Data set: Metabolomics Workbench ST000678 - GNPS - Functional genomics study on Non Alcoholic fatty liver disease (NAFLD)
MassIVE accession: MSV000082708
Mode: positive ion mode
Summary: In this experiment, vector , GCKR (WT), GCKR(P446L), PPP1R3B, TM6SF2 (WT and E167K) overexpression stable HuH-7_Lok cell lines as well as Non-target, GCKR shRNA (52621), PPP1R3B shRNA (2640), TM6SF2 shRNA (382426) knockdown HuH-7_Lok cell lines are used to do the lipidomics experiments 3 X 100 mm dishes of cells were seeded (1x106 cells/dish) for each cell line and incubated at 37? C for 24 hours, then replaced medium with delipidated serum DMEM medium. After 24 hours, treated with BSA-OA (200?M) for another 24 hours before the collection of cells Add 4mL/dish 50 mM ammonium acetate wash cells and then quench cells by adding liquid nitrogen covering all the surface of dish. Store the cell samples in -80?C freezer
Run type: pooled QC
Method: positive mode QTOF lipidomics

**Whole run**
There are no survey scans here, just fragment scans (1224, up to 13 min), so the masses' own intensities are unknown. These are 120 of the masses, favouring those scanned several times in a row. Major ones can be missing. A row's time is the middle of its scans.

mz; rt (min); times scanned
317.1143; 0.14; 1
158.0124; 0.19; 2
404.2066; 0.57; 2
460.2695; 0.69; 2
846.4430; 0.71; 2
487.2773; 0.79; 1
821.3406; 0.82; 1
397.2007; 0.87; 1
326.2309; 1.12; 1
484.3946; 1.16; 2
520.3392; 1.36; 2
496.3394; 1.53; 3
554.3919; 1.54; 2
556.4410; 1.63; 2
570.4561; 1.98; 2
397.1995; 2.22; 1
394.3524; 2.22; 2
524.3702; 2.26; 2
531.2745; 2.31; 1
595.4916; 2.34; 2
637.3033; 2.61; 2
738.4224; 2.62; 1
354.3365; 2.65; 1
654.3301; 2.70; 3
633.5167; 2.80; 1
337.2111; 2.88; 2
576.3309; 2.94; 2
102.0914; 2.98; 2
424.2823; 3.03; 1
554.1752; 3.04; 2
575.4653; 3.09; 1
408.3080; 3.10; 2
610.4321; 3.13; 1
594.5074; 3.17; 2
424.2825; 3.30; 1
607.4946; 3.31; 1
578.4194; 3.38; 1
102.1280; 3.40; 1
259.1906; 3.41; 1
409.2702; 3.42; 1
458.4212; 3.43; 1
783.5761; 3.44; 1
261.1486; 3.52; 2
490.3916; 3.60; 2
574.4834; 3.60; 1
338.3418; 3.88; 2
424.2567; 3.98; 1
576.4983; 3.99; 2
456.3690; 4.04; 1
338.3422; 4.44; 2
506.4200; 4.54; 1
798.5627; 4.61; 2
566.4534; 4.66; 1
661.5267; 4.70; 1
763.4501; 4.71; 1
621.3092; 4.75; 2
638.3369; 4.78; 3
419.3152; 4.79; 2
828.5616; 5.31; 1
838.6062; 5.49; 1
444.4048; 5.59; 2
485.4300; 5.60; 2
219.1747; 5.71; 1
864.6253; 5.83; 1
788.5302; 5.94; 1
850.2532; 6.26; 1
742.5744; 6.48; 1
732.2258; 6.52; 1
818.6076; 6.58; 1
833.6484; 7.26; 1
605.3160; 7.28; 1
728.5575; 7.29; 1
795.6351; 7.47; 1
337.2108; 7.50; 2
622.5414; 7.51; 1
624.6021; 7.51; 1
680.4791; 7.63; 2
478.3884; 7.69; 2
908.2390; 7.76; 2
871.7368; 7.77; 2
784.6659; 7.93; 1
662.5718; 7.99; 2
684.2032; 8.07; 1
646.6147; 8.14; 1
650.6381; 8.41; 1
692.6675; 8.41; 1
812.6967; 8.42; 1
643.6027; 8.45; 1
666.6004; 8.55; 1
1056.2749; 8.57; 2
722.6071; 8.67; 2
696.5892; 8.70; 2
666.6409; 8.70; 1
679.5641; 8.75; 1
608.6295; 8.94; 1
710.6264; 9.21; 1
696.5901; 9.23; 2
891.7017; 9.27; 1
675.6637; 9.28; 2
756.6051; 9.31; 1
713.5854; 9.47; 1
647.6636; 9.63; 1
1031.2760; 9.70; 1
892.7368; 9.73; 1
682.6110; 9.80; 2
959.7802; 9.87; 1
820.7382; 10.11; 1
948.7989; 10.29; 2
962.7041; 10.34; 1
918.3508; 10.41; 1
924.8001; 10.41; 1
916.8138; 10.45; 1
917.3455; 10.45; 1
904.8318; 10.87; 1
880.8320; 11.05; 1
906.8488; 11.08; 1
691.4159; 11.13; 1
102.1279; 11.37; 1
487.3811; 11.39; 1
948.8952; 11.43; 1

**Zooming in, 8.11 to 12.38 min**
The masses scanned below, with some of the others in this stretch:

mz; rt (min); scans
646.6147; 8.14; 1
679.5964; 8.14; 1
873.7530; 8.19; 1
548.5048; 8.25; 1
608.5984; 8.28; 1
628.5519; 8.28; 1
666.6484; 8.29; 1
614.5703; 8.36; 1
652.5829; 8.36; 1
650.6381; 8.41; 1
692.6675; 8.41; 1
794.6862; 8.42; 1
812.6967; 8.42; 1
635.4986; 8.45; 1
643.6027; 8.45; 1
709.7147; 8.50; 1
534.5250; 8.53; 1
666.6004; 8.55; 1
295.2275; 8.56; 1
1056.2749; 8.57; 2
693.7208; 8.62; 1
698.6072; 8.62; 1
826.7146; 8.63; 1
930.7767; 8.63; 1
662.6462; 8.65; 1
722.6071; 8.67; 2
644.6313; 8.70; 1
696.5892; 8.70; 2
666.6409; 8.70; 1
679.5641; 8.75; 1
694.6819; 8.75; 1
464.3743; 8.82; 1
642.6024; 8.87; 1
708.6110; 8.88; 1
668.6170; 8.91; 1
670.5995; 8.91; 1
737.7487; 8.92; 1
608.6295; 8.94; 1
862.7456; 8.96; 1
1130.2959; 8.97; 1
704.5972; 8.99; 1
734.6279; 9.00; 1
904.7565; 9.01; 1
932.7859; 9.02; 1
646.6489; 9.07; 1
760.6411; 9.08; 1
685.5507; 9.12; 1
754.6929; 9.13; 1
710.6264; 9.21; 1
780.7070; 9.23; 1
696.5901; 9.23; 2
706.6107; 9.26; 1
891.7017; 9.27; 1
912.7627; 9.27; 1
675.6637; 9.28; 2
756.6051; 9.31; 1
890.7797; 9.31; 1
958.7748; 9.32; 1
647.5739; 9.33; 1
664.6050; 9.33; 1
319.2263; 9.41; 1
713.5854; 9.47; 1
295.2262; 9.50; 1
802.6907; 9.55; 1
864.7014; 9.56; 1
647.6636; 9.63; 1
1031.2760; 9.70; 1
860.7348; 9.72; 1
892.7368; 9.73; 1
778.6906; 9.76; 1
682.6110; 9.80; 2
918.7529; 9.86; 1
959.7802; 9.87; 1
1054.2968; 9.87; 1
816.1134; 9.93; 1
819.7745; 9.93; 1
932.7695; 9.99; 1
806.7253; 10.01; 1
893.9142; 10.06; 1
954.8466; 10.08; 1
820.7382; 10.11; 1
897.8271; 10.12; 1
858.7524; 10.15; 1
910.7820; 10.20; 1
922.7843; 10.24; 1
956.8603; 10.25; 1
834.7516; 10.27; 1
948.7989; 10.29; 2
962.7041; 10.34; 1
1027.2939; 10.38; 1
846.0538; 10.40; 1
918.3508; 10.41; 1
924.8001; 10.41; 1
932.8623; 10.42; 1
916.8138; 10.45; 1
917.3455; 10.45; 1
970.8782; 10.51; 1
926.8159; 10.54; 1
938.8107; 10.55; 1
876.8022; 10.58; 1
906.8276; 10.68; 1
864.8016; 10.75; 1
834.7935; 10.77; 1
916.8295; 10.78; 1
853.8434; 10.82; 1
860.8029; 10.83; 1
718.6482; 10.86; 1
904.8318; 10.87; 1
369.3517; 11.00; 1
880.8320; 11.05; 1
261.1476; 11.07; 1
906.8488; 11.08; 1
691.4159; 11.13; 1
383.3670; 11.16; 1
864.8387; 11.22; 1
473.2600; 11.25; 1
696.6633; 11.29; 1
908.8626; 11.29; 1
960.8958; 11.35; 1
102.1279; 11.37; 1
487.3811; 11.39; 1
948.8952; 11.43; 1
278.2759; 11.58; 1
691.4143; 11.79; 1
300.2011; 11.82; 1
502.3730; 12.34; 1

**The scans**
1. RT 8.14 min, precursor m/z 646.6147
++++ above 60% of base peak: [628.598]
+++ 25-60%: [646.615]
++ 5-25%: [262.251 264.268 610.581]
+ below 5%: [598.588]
Ion formula C42H80NO3+; adduct and structure open.

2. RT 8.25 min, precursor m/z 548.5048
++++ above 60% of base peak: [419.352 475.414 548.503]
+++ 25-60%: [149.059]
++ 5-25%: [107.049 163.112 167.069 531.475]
Likely Irganox 1076, CCCCCCCCCCCCCCCCCCOC(=O)CCc1cc(C(C)(C)C)c(O)c(C(C)(C)C)c1 or a close isomer (C35H62O3, [M+NH4]+). Estimated probability 0.77. Likely class: Fatty Acyls.
Peak formulas, by exact mass:
548.503 C35H66NO3+ precursor
531.475 C35H63O3+ (NH3 lost)
475.414 C31H55O3+ (C4H11N lost)
419.352 C27H47O3+
167.069 C9H11O3+
163.112 C11H15O+
149.059 C9H9O2+
107.049 C7H7O+

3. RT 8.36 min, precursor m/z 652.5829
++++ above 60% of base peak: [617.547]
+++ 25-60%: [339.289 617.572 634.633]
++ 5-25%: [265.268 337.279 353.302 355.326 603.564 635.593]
Ion formula probably C40H78NO5+. Estimated probability 0.76. Likely class: Glycerolipids.
Peak formulas, by exact mass:
617.572 C40H75NO3+•
617.547 C40H73O4+ (H2O + NH3 lost)
339.289 C21H39O3+

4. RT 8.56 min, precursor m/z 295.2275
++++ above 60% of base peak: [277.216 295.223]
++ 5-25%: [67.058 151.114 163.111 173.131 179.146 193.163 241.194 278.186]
Losses from the precursor: H2O to 277.216. Tentative formulas, best first: C18H31O3+, score 0.94. The first would be C18H30O3 as [M+H]+. Assuming C18H31O3+: fragment formulas: 277.216 C18H29O2+, 241.194 C18H25+, 163.111 C11H15O+. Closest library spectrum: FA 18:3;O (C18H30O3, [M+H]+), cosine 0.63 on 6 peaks; too weak to name it.

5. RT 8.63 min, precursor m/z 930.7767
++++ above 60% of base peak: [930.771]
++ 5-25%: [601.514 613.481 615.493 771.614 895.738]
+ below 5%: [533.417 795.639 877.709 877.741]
Ion C57H104NO8+, likely [M+NH4]+ of C57H100O8; structure open. Estimated probability 0.89. Likely class: Glycerolipids.
Peak formulas, by exact mass:
930.771 C57H104NO8+ precursor
895.738 C57H99O7+ (H2O + NH3 lost)
877.741 C53H99NO8+•
771.614 C48H83O7+
613.481 C39H65O5+
533.417 C33H57O5+

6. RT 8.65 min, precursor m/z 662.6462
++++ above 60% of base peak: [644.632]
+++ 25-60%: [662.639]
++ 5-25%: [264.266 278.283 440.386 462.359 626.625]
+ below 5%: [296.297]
Tentatively the lipid Cer 43:2;O2 (C43H83NO3, [M+H]+). Estimated probability 0.58.
Peak formulas, by exact mass:
662.639 C43H84NO3+ precursor
644.632 C43H82NO2+ (H2O lost)
626.625 C43H80NO+ (2 H2O lost)
278.283 C19H36N+

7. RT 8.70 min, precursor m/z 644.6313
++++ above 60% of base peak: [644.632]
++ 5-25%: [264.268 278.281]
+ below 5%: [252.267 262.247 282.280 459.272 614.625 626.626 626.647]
Elutes with scan 6, and the two masses fit one molecule, C43H83NO3, as [M+H]+ there and [M+H-H2O]+ here. That would make the ion C43H82NO2+.
Peak formulas, by exact mass:
644.632 C43H82NO2+ precursor
626.626 C43H80NO+ (H2O lost)
614.625 C42H80NO+ (CH2O lost)
282.280 C18H36NO+
264.268 C18H34N+

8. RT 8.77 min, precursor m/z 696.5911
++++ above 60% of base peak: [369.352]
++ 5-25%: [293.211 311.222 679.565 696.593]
Ion C45H78NO4+, likely [M+NH4]+ of C45H74O4; structure open. Estimated probability 0.99. Likely class: Steroids and steroid derivatives.
Peak formulas, by exact mass:
696.593 C45H78NO4+ precursor
679.565 C45H75O4+ (NH3 lost)
369.352 C27H45+
311.222 C18H31O4+
293.211 C18H29O3+

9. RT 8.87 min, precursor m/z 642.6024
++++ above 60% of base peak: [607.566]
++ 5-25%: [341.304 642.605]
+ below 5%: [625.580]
DG 18:0_18:0, C39H76O5, [M+NH4]+; diacylglycerol by its class-specific fragments.
Peak formulas, by exact mass:
642.605 C39H80NO5+ precursor
607.566 C39H75O4+ (H2O + NH3 lost)
341.304 C21H41O3+

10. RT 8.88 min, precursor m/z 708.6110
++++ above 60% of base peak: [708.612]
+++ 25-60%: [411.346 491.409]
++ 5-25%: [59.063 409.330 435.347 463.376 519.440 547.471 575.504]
[M+NH4]+ of TG 40:2, C43H78O6 (rule-based lipid annotation). Only the total of carbons and double bonds is known.
Peak formulas, by exact mass:
708.612 C43H82NO6+ precursor
575.504 C37H67O4+
547.471 C35H63O4+
519.440 C33H59O4+
491.409 C31H55O4+
463.376 C29H51O4+
435.347 C27H47O4+
411.346 C25H47O4+
409.330 C25H45O4+

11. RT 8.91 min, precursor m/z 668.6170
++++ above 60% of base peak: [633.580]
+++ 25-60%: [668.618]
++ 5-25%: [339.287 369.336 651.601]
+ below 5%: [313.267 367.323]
Ion C41H82NO5+, likely [M+NH4]+ of C41H78O5; structure open. Estimated probability 0.99. Likely class: Glycerolipids.
Peak formulas, by exact mass:
668.618 C41H82NO5+ precursor
633.580 C41H77O4+ (H2O + NH3 lost)
369.336 C23H45O3+
339.287 C21H39O3+

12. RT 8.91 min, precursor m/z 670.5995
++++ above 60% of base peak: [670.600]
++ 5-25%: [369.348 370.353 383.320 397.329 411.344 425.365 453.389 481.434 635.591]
Level 3: TG 37:0 | C40H76O6 | [M+NH4]+.
Peak formulas, by exact mass:
670.600 C40H80NO6+ precursor
425.365 C26H49O4+
397.329 C24H45O4+

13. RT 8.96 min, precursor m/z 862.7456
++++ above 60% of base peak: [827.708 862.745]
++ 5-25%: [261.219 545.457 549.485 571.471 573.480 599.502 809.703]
Ion C53H100NO7+, likely [M+NH4]+ of C53H96O7; structure open. Estimated probability 0.94.
Peak formulas, by exact mass:
862.745 C53H100NO7+ precursor
827.708 C53H95O6+ (H2O + NH3 lost)
809.703 C53H93O5+ (2 H2O + NH3 lost)
549.485 C35H65O4+
545.457 C35H61O4+

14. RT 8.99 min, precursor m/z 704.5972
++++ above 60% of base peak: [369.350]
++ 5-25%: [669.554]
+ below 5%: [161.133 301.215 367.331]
[M+NH4]+ of CE 20:5;O, C47H74O3. Estimated probability 0.94.
Peak formulas, by exact mass:
369.350 C27H45+
301.215 C20H29O2+

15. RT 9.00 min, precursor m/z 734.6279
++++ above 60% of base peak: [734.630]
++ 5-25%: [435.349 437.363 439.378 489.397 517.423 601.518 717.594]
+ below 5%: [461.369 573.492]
Ion formula C45H84NO6+; adduct and structure open. Estimated probability 1.00. Likely class: Glycerolipids.
Peak formulas, by exact mass:
734.630 C45H84NO6+ precursor
601.518 C39H69O4+
517.423 C33H57O4+
489.397 C31H53O4+
439.378 C27H51O4+
437.363 C27H49O4+
435.349 C27H47O4+

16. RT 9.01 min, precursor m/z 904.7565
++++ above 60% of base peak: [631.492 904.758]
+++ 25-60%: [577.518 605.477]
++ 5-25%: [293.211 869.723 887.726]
Ion formula C55H102NO8+; adduct and structure open. Estimated probability 0.99. Likely class: Glycerolipids.
Peak formulas, by exact mass:
904.758 C55H102NO8+ precursor
869.723 C55H97O7+ (H2O + NH3 lost)
631.492 C39H67O6+
605.477 C37H65O6+
577.518 C37H69O4+
293.211 C18H29O3+

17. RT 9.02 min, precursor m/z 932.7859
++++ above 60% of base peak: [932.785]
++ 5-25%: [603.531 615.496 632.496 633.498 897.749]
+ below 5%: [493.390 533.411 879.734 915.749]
Ion formula probably C57H106NO8+. Estimated probability 0.65.
Peak formulas, by exact mass:
932.785 C57H106NO8+ precursor
897.749 C57H101O7+ (H2O + NH3 lost)
633.498 C38H67NO6+•
615.496 C39H67O5+
603.531 C39H71O4+
493.390 C30H53O5+

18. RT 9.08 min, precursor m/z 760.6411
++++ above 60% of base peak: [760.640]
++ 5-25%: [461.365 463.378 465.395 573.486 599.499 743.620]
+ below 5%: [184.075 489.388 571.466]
Ion formula C47H86NO6+; adduct and structure open. Estimated probability 1.00. Likely class: Glycerolipids.
Peak formulas, by exact mass:
760.640 C47H86NO6+ precursor
743.620 C47H83O6+ (NH3 lost)
573.486 C37H65O4+
465.395 C29H53O4+
463.378 C29H51O4+
461.365 C29H49O4+

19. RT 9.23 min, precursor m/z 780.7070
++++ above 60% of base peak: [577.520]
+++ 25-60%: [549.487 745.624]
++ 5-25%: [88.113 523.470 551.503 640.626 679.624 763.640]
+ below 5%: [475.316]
Ion formula C48H94NO6+; adduct and structure open. Estimated probability 0.94. Likely class: Glycerolipids.
Peak formulas, by exact mass:
679.624 C43H83O5+
640.626 C40H82NO4+
577.520 C37H69O4+
551.503 C35H67O4+
549.487 C35H65O4+
523.470 C33H63O4+

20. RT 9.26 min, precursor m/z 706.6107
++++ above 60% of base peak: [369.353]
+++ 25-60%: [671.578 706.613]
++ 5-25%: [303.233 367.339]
[M+NH4]+ of CE 20:4;O, C47H76O3. Estimated probability 0.99.
Peak formulas, by exact mass:
706.613 C47H80NO3+ precursor
671.578 C47H75O2+ (H2O + NH3 lost)
369.353 C27H45+
303.233 C20H31O2+

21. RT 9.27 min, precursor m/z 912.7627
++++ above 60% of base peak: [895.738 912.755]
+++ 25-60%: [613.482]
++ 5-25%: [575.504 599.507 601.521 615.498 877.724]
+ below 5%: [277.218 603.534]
Level 3: C57H98O7 | [M+NH4]+ | TG 54:6;O or isomer. Only the total of carbons and double bonds is known. Compound class: triacylglycerol.
Peak formulas, by exact mass:
912.755 C57H102NO7+ precursor
895.738 C57H99O7+ (NH3 lost)
615.498 C39H67O5+
613.482 C39H65O5+
603.534 C39H71O4+
601.521 C39H69O4+
599.507 C39H67O4+
277.218 C18H29O2+

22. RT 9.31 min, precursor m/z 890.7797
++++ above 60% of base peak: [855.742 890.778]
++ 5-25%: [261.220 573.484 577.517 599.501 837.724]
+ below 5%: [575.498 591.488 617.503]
Ion C55H104NO7+, likely [M+NH4]+ of C55H100O7; structure open. Estimated probability 0.99. Likely class: Glycerolipids.
Peak formulas, by exact mass:
890.778 C55H104NO7+ precursor
855.742 C55H99O6+ (H2O + NH3 lost)
577.517 C37H69O4+
573.484 C37H65O4+
261.220 C18H29O+

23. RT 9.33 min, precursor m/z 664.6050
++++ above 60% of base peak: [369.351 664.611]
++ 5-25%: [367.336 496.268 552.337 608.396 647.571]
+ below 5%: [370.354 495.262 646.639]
cholesteryl ester; CE 18:3; C45H74O2; [M+NH4]+.
Peak formulas, by exact mass:
369.351 C27H45+
367.336 C27H43+

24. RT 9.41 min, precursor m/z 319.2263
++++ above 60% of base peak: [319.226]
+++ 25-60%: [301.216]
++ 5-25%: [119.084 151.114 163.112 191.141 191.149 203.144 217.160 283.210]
Ion formula C20H31O3+; adduct and structure open. Estimated probability 1.00.
Peak formulas, by exact mass:
319.226 C20H31O3+ precursor
301.216 C20H29O2+ (H2O lost)
217.160 C15H21O+
203.144 C14H19O+
163.112 C11H15O+

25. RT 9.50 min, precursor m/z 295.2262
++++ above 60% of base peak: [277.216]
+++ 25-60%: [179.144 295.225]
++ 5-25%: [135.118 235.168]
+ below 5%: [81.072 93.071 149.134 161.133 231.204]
Ion formula C18H31O3+; adduct and structure open. Estimated probability 1.00.
Peak formulas, by exact mass:
295.225 C18H31O3+ precursor
277.216 C18H29O2+ (H2O lost)
235.168 C15H23O2+ (C3H8O lost)
179.144 C12H19O+
135.118 C10H15+

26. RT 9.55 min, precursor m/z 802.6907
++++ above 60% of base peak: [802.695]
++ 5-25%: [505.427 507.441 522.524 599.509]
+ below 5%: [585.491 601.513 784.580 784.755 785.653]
Ion formula C50H92NO6+; adduct and structure open. Estimated probability 0.99. Likely class: Glycerolipids.
Peak formulas, by exact mass:
802.695 C50H92NO6+ precursor
585.491 C38H65O4+
522.524 C34H68NO2+
507.441 C32H59O4+
505.427 C32H57O4+

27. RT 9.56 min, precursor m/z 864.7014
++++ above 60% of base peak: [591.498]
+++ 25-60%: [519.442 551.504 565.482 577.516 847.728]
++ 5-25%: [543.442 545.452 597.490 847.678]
Ion formula probably C55H94NO6+.
Peak formulas, by exact mass:
847.678 C55H91O6+ (NH3 lost)
597.490 C39H65O4+
591.498 C37H67O5+
577.516 C37H69O4+
565.482 C35H65O5+
551.504 C35H67O4+
543.442 C35H59O4+
519.442 C33H59O4+

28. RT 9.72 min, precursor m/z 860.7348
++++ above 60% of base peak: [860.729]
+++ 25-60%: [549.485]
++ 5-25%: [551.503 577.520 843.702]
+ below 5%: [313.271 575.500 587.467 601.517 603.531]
Ion C53H98NO7+, likely [M+NH4]+ of C53H94O7; structure open. Estimated probability 0.98.
Peak formulas, by exact mass:
860.729 C53H98NO7+ precursor
843.702 C53H95O7+ (NH3 lost)
601.517 C39H69O4+
577.520 C37H69O4+
575.500 C37H67O4+
551.503 C35H67O4+
549.485 C35H65O4+

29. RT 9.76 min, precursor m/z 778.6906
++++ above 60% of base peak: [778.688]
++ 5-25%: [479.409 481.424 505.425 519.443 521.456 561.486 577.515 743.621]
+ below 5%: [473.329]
Ion formula C48H92NO6+; adduct and structure open. Estimated probability 1.00. Likely class: Glycerolipids.
Peak formulas, by exact mass:
778.688 C48H92NO6+ precursor
577.515 C37H69O4+
561.486 C36H65O4+
521.456 C33H61O4+
519.443 C33H59O4+
505.425 C32H57O4+
481.424 C30H57O4+
479.409 C30H55O4+

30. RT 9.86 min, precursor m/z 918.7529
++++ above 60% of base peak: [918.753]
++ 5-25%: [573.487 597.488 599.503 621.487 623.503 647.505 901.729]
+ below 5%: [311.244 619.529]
Level 3: TG 56:9 | C59H96O6 | [M+NH4]+.
Peak formulas, by exact mass:
918.753 C59H100NO6+ precursor
901.729 C59H97O6+ (NH3 lost)
647.505 C43H67O4+
623.503 C41H67O4+
621.487 C41H65O4+
619.529 C39H71O5+
599.503 C39H67O4+
597.488 C39H65O4+
573.487 C37H65O4+

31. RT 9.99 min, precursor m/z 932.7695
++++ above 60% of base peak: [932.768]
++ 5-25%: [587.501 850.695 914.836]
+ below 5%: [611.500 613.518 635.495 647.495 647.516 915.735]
Ion formula C60H102NO6+; adduct and structure open. Estimated probability 0.91. Likely class: Glycerolipids.
Peak formulas, by exact mass:
932.768 C60H102NO6+ precursor
850.695 C54H92NO6+ (C6H10 lost)
635.495 C41H65NO4+•
613.518 C40H69O4+
611.500 C40H67O4+
587.501 C38H67O4+

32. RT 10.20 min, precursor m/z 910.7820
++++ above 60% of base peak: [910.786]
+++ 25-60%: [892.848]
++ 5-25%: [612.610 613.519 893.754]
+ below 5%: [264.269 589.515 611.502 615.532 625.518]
Ion formula C58H104NO6+; adduct and structure open.

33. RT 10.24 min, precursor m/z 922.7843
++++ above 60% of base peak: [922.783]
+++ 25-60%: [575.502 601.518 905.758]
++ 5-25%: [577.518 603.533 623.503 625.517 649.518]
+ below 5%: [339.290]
triacylglycerol; TG 56:7; C59H100O6; [M+NH4]+. Only the total of carbons and double bonds is known.
Peak formulas, by exact mass:
922.783 C59H104NO6+ precursor
905.758 C59H101O6+ (NH3 lost)
649.518 C43H69O4+
625.517 C41H69O4+
623.503 C41H67O4+
603.533 C39H71O4+
601.518 C39H69O4+
577.518 C37H69O4+
575.502 C37H67O4+
339.290 C21H39O3+

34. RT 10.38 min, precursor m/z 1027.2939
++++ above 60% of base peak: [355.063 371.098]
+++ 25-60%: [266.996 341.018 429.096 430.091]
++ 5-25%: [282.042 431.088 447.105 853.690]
Likely siloxane background ion. Estimated probability 0.95.

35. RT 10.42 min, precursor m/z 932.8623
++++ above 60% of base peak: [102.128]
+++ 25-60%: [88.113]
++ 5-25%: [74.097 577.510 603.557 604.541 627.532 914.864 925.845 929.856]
Ion formula C59H114NO6+; adduct and structure open. Estimated probability 1.00. Likely class: Glycerolipids.
Peak formulas, by exact mass:
604.541 C39H72O4+•
603.557 C36H75O6+

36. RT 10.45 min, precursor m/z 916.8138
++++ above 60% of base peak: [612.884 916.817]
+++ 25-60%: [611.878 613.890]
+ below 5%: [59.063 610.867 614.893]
Ion formula probably C58H108NO6+. What was isolated is the M+2 isotope of that ion.

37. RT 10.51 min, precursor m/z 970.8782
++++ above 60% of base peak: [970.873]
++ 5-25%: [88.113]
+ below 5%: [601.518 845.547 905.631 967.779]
Ion formula probably C62H116NO6+. A better scan would help confirm this.

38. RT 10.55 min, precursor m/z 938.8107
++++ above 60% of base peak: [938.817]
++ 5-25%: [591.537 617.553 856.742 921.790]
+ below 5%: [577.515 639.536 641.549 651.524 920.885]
Ion formula C60H108NO6+; adduct and structure open. Estimated probability 0.99. Likely class: Glycerolipids.
Peak formulas, by exact mass:
938.817 C60H108NO6+ precursor
921.790 C60H105O6+ (NH3 lost)
856.742 C54H98NO6+ (C6H10 lost)
651.524 C42H69NO4+•
641.549 C42H73O4+
639.536 C42H71O4+

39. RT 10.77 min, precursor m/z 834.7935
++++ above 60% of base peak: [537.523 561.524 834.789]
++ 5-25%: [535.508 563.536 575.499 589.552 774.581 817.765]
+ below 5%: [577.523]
Ion C53H104NO5+, likely [M+NH4]+ of C53H100O5; structure open. Estimated probability 1.00. Likely class: Glycerolipids.
Peak formulas, by exact mass:
834.789 C53H104NO5+ precursor
817.765 C53H101O5+ (NH3 lost)
589.552 C39H73O3+
563.536 C37H71O3+
561.524 C37H69O3+
537.523 C35H69O3+
535.508 C35H67O3+

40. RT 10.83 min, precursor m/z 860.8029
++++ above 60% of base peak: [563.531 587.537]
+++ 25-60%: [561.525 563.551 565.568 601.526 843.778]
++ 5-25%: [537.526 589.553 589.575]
Ion formula probably C55H106NO5+. Estimated probability 0.86. Likely class: Glycerolipids. A better scan would help confirm this.
Peak formulas, by exact mass:
843.778 C55H103O5+ (NH3 lost)
589.553 C39H73O3+
587.537 C39H71O3+
561.525 C37H69O3+
537.526 C35H69O3+

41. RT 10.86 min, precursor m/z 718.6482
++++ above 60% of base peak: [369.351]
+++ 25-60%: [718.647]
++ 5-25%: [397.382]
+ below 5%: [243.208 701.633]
[M+NH4]+ of CE 22:4, C49H80O2 (rule-based lipid annotation). The chain is known only by its carbons and double bonds.
Peak formulas, by exact mass:
718.647 C49H84NO2+ precursor
397.382 C29H49+
369.351 C27H45+

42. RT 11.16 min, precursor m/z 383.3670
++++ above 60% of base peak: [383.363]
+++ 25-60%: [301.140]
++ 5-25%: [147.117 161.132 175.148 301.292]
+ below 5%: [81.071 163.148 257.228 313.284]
Small ions: 163.148 C12H19+, 147.117 C11H15+.

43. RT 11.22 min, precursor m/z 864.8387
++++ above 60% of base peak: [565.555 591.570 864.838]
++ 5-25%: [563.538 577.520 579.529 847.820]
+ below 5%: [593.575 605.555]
Ion formula probably C55H110NO5+.
Peak formulas, by exact mass:
864.838 C55H110NO5+ precursor
591.570 C39H75O3+
565.555 C37H73O3+
563.538 C37H71O3+

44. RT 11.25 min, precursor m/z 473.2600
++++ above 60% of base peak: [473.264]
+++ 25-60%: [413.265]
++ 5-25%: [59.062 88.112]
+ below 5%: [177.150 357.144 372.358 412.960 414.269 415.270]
Small ions: 88.112 C5H14N+.

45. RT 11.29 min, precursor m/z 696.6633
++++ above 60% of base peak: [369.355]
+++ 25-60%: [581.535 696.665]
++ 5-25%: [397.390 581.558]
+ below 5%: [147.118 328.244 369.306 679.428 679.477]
Lipid: CE 20:1 (C47H82O2, [M+NH4]+). The chain is known only by its carbons and double bonds.

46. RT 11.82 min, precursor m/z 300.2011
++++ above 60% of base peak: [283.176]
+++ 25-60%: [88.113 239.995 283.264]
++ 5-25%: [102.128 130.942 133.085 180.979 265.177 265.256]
Small ions: 102.128 C6H16N+, 88.113 C5H14N+.

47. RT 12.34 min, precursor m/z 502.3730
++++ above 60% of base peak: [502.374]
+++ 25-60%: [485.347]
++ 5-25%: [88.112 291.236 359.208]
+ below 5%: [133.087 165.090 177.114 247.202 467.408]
Ion C27H52NO7+, likely [M+NH4]+ of C27H48O7; structure open. Estimated probability 0.86. Likely class: Benzene and substituted derivatives.
Peak formulas, by exact mass:
502.374 C27H52NO7+ precursor
485.347 C27H49O7+ (NH3 lost)
359.208 C18H31O7+
165.090 C10H13O2+
Possible structures for C27H48O7 [M+NH4]+ (probability):
CCCCCCC(C)(C)c1ccc(OCCOCCOCCOCCOCCOCCO)cc1 (0.13)
CCCCCCCCCc1ccc(OCCOCCOCCOCCOCCOCCO)cc1 (0.12)
not listed (0.75)

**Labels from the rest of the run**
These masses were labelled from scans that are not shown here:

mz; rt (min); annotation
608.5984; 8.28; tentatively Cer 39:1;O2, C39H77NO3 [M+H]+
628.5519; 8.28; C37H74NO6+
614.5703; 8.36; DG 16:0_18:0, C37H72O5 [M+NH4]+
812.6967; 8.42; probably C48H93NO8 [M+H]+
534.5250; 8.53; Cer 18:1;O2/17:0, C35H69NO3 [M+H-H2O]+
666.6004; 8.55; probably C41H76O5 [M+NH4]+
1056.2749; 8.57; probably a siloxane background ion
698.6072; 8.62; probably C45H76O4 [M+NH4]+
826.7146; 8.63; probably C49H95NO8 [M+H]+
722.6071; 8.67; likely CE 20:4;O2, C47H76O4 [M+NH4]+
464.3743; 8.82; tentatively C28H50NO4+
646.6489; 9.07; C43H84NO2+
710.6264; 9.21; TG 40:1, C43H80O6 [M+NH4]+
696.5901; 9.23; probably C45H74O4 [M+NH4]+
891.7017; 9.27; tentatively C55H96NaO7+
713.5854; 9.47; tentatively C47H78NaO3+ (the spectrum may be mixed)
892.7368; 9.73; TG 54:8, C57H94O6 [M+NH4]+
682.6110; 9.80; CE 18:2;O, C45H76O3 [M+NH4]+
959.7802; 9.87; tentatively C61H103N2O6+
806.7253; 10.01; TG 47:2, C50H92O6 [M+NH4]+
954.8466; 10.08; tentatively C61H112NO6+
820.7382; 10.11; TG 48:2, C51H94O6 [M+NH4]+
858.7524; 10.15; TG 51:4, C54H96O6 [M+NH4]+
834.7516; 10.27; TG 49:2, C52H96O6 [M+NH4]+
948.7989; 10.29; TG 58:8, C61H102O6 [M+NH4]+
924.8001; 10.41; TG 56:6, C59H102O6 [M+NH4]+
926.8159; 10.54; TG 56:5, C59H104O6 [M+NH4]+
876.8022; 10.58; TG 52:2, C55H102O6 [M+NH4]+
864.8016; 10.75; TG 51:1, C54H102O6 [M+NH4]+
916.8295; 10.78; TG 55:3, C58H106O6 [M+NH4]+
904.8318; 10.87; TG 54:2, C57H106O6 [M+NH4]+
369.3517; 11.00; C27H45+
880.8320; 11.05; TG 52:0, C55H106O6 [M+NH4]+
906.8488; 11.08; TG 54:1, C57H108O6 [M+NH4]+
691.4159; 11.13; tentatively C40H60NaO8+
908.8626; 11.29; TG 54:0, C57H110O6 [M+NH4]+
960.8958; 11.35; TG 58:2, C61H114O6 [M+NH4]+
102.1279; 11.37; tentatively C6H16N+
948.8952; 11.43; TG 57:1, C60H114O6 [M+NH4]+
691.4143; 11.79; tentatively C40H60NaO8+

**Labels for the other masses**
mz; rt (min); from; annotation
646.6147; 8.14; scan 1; probably C42H80NO3+
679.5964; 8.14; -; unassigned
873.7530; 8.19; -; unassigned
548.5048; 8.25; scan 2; likely Irganox 1076 or an isomer, C35H62O3 [M+NH4]+, usually a lab contaminant
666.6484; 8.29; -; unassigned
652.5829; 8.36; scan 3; tentatively C40H78NO5+
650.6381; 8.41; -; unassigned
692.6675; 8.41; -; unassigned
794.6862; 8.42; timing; probably [M+H-H2O]+ of the molecule that gives 812.6967 (C48H93NO8)
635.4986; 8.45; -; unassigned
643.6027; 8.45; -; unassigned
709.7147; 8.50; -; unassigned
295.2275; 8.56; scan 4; unassigned
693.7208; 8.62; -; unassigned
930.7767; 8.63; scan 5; probably C57H100O8 [M+NH4]+
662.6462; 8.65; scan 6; tentatively Cer 43:2;O2, C43H83NO3 [M+H]+
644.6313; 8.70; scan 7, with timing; probably [M+H-H2O]+ of the molecule that gives 662.6462 (tentatively Cer 43:2;O2)
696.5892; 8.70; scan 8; probably C45H74O4 [M+NH4]+
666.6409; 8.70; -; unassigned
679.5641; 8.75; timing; probably [M+H]+ of the molecule that gives 696.5892 (C45H74O4)
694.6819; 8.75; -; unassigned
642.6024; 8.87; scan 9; DG 18:0_18:0, C39H76O5 [M+NH4]+
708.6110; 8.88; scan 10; TG 40:2, C43H78O6 [M+NH4]+
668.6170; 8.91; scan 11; probably C41H78O5 [M+NH4]+
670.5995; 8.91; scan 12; TG 37:0, C40H76O6 [M+NH4]+
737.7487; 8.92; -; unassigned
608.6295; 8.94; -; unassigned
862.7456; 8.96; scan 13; probably C53H96O7 [M+NH4]+
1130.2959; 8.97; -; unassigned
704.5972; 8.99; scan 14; CE 20:5;O, C47H74O3 [M+NH4]+
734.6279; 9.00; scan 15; C45H84NO6+
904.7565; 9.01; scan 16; C55H102NO8+
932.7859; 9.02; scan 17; tentatively C57H106NO8+
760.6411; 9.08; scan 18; C47H86NO6+
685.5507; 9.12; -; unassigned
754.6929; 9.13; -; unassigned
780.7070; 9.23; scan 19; C48H94NO6+
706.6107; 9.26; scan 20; CE 20:4;O, C47H76O3 [M+NH4]+
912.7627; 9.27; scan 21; tentatively TG 54:6;O or an isomer, C57H98O7 [M+NH4]+
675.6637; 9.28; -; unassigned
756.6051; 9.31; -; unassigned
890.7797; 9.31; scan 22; probably C55H100O7 [M+NH4]+
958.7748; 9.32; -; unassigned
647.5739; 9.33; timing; probably [M+H]+ of the molecule that gives 664.6050 (CE 18:3)
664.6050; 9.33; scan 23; CE 18:3, C45H74O2 [M+NH4]+
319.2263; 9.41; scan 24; C20H31O3+
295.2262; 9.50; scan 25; C18H31O3+
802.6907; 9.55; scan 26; C50H92NO6+
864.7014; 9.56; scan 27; tentatively C55H94NO6+
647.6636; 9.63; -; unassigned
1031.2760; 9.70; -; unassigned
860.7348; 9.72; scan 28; probably C53H94O7 [M+NH4]+
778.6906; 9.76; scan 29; C48H92NO6+
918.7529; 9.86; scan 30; TG 56:9, C59H96O6 [M+NH4]+
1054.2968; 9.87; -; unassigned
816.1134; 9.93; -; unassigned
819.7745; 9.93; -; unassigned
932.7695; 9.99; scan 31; C60H102NO6+
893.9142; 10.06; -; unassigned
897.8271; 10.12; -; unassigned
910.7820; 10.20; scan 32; probably C58H104NO6+
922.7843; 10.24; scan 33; TG 56:7, C59H100O6 [M+NH4]+
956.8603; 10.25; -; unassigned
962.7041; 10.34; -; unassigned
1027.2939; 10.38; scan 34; probably a siloxane background ion
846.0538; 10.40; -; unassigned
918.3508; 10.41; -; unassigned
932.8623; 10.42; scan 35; C59H114NO6+
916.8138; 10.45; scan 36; perhaps an isotope peak of C58H108NO6+
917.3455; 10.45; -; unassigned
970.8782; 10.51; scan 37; tentatively C62H116NO6+
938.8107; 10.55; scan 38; C60H108NO6+
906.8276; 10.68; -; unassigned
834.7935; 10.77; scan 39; probably C53H100O5 [M+NH4]+
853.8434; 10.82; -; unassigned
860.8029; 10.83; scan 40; tentatively C55H106NO5+
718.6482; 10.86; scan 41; CE 22:4, C49H80O2 [M+NH4]+
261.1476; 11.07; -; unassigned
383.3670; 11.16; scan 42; unassigned
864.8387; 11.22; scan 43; tentatively C55H110NO5+
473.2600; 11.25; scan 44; unassigned
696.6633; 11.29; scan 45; CE 20:1, C47H82O2 [M+NH4]+
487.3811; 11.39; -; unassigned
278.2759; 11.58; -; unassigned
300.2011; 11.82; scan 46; unassigned
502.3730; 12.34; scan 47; probably C27H48O7 [M+NH4]+

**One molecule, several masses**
- At 8.42 min, 2 masses probably come from one molecule, C48H93NO8: 812.6967 [M+H]+ and 794.6862 [M+H-H2O]+.
- At 8.65 min, 2 masses probably come from one molecule, tentatively Cer 43:2;O2 (C43H83NO3): 662.6462 [M+H]+ and 644.6313 [M+H-H2O]+.
- At 8.70 min, 2 masses probably come from one molecule, C45H74O4: 696.5892 [M+NH4]+ and 679.5641 [M+H]+.
- At 9.33 min, 2 masses probably come from one molecule, CE 18:3 (C45H74O2): 664.6050 [M+NH4]+ and 647.5739 [M+H]+.